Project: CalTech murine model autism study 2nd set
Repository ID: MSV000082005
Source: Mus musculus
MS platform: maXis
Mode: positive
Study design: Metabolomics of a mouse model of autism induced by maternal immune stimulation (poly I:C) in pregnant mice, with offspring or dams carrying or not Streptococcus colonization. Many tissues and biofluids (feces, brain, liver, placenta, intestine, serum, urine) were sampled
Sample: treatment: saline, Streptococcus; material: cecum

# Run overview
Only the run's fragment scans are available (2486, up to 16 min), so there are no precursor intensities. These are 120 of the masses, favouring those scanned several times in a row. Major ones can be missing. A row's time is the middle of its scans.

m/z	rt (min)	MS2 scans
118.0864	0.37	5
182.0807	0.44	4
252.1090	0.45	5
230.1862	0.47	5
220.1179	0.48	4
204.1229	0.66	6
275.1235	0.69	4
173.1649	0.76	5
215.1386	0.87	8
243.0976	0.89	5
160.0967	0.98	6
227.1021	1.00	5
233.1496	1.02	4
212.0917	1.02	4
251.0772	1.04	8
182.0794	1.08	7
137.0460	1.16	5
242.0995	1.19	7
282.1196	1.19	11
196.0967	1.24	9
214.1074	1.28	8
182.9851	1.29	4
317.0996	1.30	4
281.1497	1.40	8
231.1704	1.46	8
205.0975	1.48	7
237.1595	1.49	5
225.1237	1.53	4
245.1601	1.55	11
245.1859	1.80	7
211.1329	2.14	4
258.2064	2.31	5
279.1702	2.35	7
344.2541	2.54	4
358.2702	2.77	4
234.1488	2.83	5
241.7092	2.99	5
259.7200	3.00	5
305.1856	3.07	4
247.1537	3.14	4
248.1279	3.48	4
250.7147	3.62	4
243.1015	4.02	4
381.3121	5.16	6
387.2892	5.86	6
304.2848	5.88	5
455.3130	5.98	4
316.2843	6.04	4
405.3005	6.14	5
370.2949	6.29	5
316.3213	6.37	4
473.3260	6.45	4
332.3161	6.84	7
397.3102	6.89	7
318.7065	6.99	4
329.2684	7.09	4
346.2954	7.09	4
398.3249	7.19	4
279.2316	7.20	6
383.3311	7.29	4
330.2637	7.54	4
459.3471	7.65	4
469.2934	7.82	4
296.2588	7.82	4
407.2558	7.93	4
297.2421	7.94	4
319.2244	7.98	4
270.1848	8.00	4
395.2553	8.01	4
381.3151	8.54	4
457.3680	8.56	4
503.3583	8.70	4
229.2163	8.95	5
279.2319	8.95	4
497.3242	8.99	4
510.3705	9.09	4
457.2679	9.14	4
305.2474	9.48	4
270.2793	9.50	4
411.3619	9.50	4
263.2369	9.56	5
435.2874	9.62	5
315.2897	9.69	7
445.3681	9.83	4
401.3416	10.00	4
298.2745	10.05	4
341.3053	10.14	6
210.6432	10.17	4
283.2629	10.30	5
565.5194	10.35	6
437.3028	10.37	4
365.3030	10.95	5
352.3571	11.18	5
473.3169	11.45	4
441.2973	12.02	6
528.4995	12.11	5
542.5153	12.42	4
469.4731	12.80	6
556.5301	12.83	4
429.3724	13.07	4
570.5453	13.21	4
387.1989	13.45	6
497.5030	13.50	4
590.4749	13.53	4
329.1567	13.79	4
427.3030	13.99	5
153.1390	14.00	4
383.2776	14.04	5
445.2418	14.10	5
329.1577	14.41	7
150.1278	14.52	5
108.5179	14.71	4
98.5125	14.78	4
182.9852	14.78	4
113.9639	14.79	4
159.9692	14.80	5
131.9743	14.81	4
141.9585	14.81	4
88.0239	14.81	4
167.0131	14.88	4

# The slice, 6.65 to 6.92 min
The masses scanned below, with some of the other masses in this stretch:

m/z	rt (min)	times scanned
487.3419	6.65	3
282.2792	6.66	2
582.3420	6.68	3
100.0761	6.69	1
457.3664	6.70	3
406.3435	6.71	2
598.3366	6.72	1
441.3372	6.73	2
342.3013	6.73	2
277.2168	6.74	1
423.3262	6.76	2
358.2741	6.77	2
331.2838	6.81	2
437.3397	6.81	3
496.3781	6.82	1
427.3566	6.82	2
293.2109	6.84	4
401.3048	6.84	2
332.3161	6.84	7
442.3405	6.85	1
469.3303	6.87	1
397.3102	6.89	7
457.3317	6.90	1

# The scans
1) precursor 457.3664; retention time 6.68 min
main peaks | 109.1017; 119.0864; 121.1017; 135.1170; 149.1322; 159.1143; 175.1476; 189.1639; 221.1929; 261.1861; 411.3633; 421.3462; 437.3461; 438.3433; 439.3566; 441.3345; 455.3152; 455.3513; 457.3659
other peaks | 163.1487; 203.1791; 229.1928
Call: C30H49O3+; most likely C30H48O3 as [M+H]+. No structure assigned.
Structure candidates for C30H48O3 [M+H]+, most likely first: Polpunonic acid, CC1C(=O)CCC2C1(C)CCC1C2(C)CCC2(C)C3CC(C)(C(=O)O)CCC3(C)CCC12C, p=0.07 | Bryonolic acid, CC1(C(=O)O)CCC2(C)CCC3(C)C4=C(CCC3(C)C2C1)C1(C)CCC(O)C(C)(C)C1CC4, p=0.06 | Oleanolic acid, CC1(C)CCC2(C(=O)O)CCC3(C)C(=CCC4C5(C)CCC(O)C(C)(C)C5CCC43C)C2C1, p=0.04 | Betulinic Acid, C=C(C)C1CCC2(C(=O)O)CCC3(C)C(CCC4C5(C)CCC(O)C(C)(C)C5CCC43C)C12, p=0.03 | Katonic acid, CC1(C(=O)O)CCC2(C)CCC3(C)C(=CCC4C5(C)CCC(O)C(C)(C)C5CCC43C)C2C1, p=0.03 | none of these, p=0.77
Peak assignments: 109.1017 C8H13+ | 119.0864 C9H11+ | 121.1017 C9H13+ | 135.1170 C10H15+ | 149.1322 C11H17+ | 163.1487 C12H19+ | 175.1476 C13H19+ | 189.1639 C14H21+ | 203.1791 C15H23+ | 261.1861 C17H25O2+ (C13H24O lost) | 411.3633 C29H47O+ (CH2O2 lost) | 421.3462 C30H45O+ (2 H2O lost) | 439.3566 C30H47O2+ (H2O lost) | 441.3345 C29H45O3+ (CH4 lost) | 457.3659 precursor

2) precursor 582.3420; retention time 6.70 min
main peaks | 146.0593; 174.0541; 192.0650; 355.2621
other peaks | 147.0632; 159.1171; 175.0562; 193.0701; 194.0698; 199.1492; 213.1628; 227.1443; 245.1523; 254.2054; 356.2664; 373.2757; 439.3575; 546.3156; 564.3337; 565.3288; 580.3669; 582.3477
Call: Tentative formulas, best first: C32H49NNaO7+ 0.23. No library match.

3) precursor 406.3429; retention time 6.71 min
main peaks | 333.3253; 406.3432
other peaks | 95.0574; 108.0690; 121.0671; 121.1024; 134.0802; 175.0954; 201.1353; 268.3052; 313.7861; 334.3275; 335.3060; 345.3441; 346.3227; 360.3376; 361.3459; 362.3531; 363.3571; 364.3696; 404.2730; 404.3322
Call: Tentative composition C24H44N3O2+. A better scan would help confirm this.
Peak assignments: 121.1024 C9H13+ | 333.3253 C22H41N2+ (C2H3NO2 lost) | 335.3060 C21H39N2O+ (C3H5NO lost) | 346.3227 C22H40N3+ (C2H4O2 lost) | 360.3376 C23H42N3+ (CH2O2 lost) | 361.3459 C23H43N3+• | 362.3531 C23H44N3+ (CO2 lost) | 406.3432 precursor

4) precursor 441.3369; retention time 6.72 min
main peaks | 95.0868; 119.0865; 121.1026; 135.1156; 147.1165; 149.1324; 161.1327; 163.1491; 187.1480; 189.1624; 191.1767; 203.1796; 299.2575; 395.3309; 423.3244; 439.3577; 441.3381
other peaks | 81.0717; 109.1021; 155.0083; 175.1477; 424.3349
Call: Composition C29H45O3+; not identified further.
Peak assignments: 95.0868 C7H11+ | 109.1021 C8H13+ | 119.0865 C9H11+ | 121.1026 C9H13+ | 147.1165 C11H15+ | 149.1324 C11H17+ | 161.1327 C12H17+ | 163.1491 C12H19+ | 175.1477 C13H19+ | 187.1480 C14H19+ | 203.1796 C15H23+ | 299.2575 C18H35O3+ (C11H10 lost) | 395.3309 C28H43O+ (CH2O2 lost) | 423.3244 C29H43O2+ (H2O lost) | 424.3349 C29H44O2+• | 441.3381 precursor

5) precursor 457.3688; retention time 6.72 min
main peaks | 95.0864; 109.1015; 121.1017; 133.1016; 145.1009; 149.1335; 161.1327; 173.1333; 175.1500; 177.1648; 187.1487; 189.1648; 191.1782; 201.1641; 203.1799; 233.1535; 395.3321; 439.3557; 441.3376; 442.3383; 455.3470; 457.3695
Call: C30H49O3+; most likely C30H48O3 as [M+H]+. No structure assigned. Likely class: Prenol lipids.
Peak assignments: 95.0864 C7H11+ | 109.1015 C8H13+ | 121.1017 C9H13+ | 133.1016 C10H13+ | 145.1009 C11H13+ | 149.1335 C11H17+ | 161.1327 C12H17+ | 173.1333 C13H17+ | 177.1648 C13H21+ | 187.1487 C14H19+ | 189.1648 C14H21+ | 201.1641 C15H21+ | 203.1799 C15H23+ | 233.1535 C15H21O2+ | 395.3321 C28H43O+ (C2H6O2 lost) | 439.3557 C30H47O2+ (H2O lost) | 441.3376 C29H45O3+ (CH4 lost) | 457.3695 precursor

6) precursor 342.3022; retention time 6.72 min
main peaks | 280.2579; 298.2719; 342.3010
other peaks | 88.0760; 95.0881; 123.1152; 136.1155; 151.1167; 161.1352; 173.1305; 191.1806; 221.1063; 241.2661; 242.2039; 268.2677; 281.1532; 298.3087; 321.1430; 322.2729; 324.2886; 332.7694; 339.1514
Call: Tentative composition C20H40NO3+.

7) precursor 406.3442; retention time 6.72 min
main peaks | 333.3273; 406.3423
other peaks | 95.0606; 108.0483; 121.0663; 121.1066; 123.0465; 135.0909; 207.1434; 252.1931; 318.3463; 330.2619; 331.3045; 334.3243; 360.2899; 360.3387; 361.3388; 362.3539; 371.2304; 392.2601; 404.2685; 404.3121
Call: Tentative composition C24H44N3O2+. A better scan would help confirm this.
Peak assignments: 95.0606 C5H7N2+ | 135.0909 C8H11N2+ | 333.3273 C22H41N2+ (C2H3NO2 lost) | 360.2899 C23H38NO2+ (CH6N2 lost) | 360.3387 C23H42N3+ (CH2O2 lost) | 362.3539 C23H44N3+ (CO2 lost) | 406.3423 precursor

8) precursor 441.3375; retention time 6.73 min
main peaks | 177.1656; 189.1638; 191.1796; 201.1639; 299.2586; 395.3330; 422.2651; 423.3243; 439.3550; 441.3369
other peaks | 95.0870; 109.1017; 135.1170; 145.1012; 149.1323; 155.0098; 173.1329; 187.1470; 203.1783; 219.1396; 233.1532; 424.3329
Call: Composition C29H45O3+; not identified further.
Peak assignments: 95.0870 C7H11+ | 109.1017 C8H13+ | 135.1170 C10H15+ | 145.1012 C11H13+ | 149.1323 C11H17+ | 173.1329 C13H17+ | 187.1470 C14H19+ | 189.1638 C14H21+ | 191.1796 C14H23+ | 201.1639 C15H21+ | 203.1783 C15H23+ | 219.1396 C14H19O2+ | 233.1532 C15H21O2+ | 299.2586 C18H35O3+ (C11H10 lost) | 395.3330 C28H43O+ (CH2O2 lost) | 423.3243 C29H43O2+ (H2O lost) | 424.3329 C29H44O2+• | 441.3369 precursor

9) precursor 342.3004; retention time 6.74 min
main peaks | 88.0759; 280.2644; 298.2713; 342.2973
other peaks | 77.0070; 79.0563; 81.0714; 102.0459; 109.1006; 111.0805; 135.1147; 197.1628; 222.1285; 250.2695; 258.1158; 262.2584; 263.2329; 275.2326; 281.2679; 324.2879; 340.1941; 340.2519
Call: Small ions: 88.0759 C4H10NO+. No confident formula. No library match.

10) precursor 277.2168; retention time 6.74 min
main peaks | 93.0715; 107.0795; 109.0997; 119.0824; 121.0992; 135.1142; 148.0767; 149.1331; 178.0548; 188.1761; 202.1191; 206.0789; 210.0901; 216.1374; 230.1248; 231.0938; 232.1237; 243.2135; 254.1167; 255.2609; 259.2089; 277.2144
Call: Tentative composition C18H29O2+. Some main peaks are unassigned, so the spectrum may be mixed.

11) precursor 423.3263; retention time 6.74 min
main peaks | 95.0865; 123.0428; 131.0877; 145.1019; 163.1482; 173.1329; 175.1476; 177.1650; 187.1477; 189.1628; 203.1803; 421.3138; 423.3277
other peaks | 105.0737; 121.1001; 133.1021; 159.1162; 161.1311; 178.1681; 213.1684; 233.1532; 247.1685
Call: Composition C29H43O2+; not identified further.
Peak assignments: 95.0865 C7H11+ | 121.1001 C9H13+ | 133.1021 C10H13+ | 145.1019 C11H13+ | 159.1162 C12H15+ | 163.1482 C12H19+ | 173.1329 C13H17+ | 175.1476 C13H19+ | 177.1650 C13H21+ | 187.1477 C14H19+ | 189.1628 C14H21+ | 203.1803 C15H23+ | 233.1532 C15H21O2+ (C14H22 lost) | 247.1685 C16H23O2+ (C13H20 lost) | 423.3277 precursor

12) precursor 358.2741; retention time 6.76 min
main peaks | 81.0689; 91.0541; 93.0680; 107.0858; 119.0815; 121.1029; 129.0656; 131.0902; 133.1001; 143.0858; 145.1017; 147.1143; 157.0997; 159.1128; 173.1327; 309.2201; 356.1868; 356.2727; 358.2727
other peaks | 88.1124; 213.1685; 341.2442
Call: Tentative composition C23H36NO2+. Some main peaks are unassigned, so the spectrum may be mixed.

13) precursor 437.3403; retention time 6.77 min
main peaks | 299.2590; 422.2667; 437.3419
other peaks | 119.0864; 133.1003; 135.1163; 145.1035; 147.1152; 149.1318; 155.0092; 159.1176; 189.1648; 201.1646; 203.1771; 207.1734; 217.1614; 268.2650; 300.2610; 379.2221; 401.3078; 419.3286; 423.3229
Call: Tentative composition C30H45O2+. Some main peaks are unassigned, so the spectrum may be mixed.

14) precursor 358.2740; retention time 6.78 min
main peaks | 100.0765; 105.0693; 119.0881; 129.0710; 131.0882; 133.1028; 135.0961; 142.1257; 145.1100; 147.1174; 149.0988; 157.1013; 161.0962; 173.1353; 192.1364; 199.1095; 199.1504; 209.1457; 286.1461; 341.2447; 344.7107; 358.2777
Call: Tentative composition C23H36NO2+. Some main peaks are unassigned, so the spectrum may be mixed.

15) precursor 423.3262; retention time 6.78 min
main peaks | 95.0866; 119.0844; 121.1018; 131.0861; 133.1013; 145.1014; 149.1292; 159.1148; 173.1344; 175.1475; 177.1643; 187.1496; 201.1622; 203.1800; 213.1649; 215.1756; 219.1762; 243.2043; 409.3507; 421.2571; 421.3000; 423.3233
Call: Composition C29H43O2+; not identified further.

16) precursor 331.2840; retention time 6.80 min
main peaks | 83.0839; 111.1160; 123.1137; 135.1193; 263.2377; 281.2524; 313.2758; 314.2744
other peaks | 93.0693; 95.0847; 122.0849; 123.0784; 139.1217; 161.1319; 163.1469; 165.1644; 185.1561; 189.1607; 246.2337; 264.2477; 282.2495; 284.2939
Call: Composition C19H39O4+; not identified further.

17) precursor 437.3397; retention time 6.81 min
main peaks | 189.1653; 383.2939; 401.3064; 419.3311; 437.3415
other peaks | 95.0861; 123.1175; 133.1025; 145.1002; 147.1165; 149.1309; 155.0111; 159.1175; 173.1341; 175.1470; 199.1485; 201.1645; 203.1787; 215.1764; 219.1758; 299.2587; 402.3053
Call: Tentative composition C30H45O2+. A better scan would help confirm this.
Peak assignments: 95.0861 C7H11+ | 123.1175 C9H15+ | 133.1025 C10H13+ | 145.1002 C11H13+ | 147.1165 C11H15+ | 159.1175 C12H15+ | 173.1341 C13H17+ | 189.1653 C14H21+ | 199.1485 C15H19+ | 201.1645 C15H21+ | 203.1787 C15H23+ | 219.1758 C15H23O+ | 383.2939 C26H39O2+ (C4H6 lost) | 419.3311 C30H43O+ (H2O lost) | 437.3415 precursor

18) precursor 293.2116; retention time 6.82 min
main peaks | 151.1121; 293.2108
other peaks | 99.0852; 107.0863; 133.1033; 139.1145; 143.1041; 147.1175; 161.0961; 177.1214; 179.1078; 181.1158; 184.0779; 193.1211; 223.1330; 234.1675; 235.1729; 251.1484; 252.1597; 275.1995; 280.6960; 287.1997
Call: C18H29O3+; most likely C18H28O3 as [M+H]+. No structure assigned.
Structure candidates for C18H28O3 [M+H]+, most likely first: CCC=CCCOC(=O)CC1CCC(=O)C1CC=CCC, p=0.09 | Mueggelone, CCC=CCC1OC1C=CC1CCCCCCCC(=O)O1, p=0.05 | none of these, p=0.86
Peak assignments: 107.0863 C8H11+ (C10H18O3 lost) | 147.1175 C11H15+ (C7H14O3 lost) | 151.1121 C10H15O+ (C8H14O2 lost) | 161.0961 C11H13O+ (C7H16O2 lost) | 179.1078 C11H15O2+ (C7H14O lost) | 193.1211 C12H17O2+ (C6H12O lost) | 223.1330 C13H19O3+ (C5H10 lost) | 275.1995 C18H27O2+ (H2O lost) | 293.2108 precursor

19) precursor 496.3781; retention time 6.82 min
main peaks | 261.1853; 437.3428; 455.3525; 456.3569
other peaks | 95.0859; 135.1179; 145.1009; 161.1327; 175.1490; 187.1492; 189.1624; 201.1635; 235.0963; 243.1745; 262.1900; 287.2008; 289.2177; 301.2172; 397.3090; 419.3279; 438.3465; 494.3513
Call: Tentative composition C32H50NO3+. This ion alone may not settle the call.
Peak assignments: 95.0859 C7H11+ | 135.1179 C10H15+ | 145.1009 C11H13+ | 161.1327 C12H17+ | 175.1490 C13H19+ | 187.1492 C14H19+ | 201.1635 C15H21+ | 243.1745 C17H23O+ | 261.1853 C17H25O2+ | 287.2008 C19H27O2+ | 289.2177 C19H29O2+ | 301.2172 C20H29O2+ (C12H21NO lost) | 397.3090 C27H41O2+ (C5H9NO lost) | 437.3428 C30H45O2+ (C2H5NO lost) | 455.3525 C30H47O3+ (C2H3N lost)

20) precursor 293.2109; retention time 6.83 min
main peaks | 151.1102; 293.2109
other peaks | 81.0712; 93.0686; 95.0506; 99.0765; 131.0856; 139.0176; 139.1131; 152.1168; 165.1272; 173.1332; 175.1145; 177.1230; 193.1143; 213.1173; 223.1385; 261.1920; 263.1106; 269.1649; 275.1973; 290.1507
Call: C18H29O3+; most likely C18H28O3 as [M+H]+. No structure assigned.

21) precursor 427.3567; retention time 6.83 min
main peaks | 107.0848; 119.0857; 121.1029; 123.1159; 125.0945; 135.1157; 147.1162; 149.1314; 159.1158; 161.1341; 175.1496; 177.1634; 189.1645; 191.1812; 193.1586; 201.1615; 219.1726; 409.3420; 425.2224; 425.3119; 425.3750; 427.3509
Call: Small ions: 119.0857 C9H11+. No confident formula. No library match.

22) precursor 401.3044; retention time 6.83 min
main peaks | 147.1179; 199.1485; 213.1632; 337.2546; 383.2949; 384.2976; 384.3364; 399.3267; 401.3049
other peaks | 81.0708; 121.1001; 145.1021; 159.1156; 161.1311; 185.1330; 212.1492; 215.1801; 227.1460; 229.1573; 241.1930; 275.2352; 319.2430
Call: [M+H-2H2O]+ of C26H44O5; a weak lead is CCOC(=O)CCC(C)C1CCC2C3C(O)CC4CC(O)CCC4(C)C3CC(O)C12C or something close to it. Likely class: Steroids and steroid derivatives.
Structure candidates for C26H44O5 [M+H-2H2O]+, most likely first: CCOC(=O)CCC(C)C1CCC2C3C(O)CC4CC(O)CCC4(C)C3CC(O)C12C, p=0.20 | CCOC(=O)CCC(C)C1CCC2C3C(O)C(O)C4CC(O)CCC4(C)C3CCC12C, p=0.05 | none of these, p=0.75
Peak assignments: 81.0708 C6H9+ | 121.1001 C9H13+ | 145.1021 C11H13+ | 147.1179 C11H15+ | 185.1330 C14H17+ | 199.1485 C15H19+ | 213.1632 C16H21+ (C10H20O3 lost) | 215.1801 C16H23+ (C10H18O3 lost) | 229.1573 C16H21O+ (C10H20O2 lost) | 319.2430 C24H31+ | 337.2546 C24H33O+ | 383.2949 C26H39O2+ (H2O lost) | 401.3049 precursor

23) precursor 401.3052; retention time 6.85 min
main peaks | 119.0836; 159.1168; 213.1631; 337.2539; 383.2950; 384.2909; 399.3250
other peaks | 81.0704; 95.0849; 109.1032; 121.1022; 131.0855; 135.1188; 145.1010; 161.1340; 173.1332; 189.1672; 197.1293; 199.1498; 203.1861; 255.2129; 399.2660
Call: Composition C26H41O3+; not identified further. Likely class: Steroids and steroid derivatives.
Peak assignments: 81.0704 C6H9+ | 95.0849 C7H11+ | 121.1022 C9H13+ | 131.0855 C10H11+ | 145.1010 C11H13+ | 159.1168 C12H15+ | 161.1340 C12H17+ | 173.1332 C13H17+ | 199.1498 C15H19+ | 213.1631 C16H21+ (C10H20O3 lost) | 255.2129 C19H27+ (C7H14O3 lost) | 337.2539 C24H33O+ | 383.2950 C26H39O2+ (H2O lost)

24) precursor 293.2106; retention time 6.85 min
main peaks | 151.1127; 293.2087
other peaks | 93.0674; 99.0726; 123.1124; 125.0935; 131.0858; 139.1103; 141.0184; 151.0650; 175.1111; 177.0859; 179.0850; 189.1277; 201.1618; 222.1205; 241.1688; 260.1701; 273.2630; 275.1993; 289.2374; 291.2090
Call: Tentative formulas, best first: C18H29O3+ 0.72. Assuming C18H29O3+: assigned product ions: 275.1993 C18H27O2+, 189.1277 C13H17O+, 175.1111 C12H15O+, 151.1127 C10H15O+, 131.0858 C10H11+. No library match.

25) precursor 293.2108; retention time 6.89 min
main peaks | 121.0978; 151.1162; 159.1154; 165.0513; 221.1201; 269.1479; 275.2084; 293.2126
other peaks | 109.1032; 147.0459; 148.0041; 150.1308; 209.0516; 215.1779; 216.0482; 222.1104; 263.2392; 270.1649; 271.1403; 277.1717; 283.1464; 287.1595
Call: Composition C18H29O3+; not identified further. A better scan would help confirm this. Some main peaks are unassigned, so the spectrum may be mixed.

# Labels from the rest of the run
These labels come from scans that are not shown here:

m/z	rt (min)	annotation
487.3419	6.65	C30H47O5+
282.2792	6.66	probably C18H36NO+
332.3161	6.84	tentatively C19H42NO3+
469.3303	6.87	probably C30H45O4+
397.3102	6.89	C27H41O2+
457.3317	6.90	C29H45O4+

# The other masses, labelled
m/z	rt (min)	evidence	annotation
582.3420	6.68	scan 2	unknown
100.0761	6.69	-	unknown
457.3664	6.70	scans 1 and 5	probably C30H48O3 [M+H]+
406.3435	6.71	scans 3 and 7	tentatively C24H44N3O2+
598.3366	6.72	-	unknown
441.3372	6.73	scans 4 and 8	C29H45O3+
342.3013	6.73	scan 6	tentatively C20H40NO3+
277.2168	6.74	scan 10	tentatively C18H29O2+ (the spectrum may be mixed)
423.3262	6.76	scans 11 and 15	C29H43O2+
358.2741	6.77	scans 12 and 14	tentatively C23H36NO2+ (the spectrum may be mixed)
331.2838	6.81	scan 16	probably C19H39O4+
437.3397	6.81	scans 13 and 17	tentatively C30H45O2+ (the spectrum may be mixed)
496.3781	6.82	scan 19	tentatively C32H50NO3+
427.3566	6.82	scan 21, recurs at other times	unknown (perhaps background, or a peak's tail)
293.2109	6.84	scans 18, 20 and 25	probably C18H28O3 [M+H]+
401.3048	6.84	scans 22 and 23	tentatively CCOC(=O)CCC(C)C1CCC2C3C(O)CC4CC(O)CCC4(C)C3CC(O)C12C or an isomer, C26H44O5 [M+H-2H2O]+
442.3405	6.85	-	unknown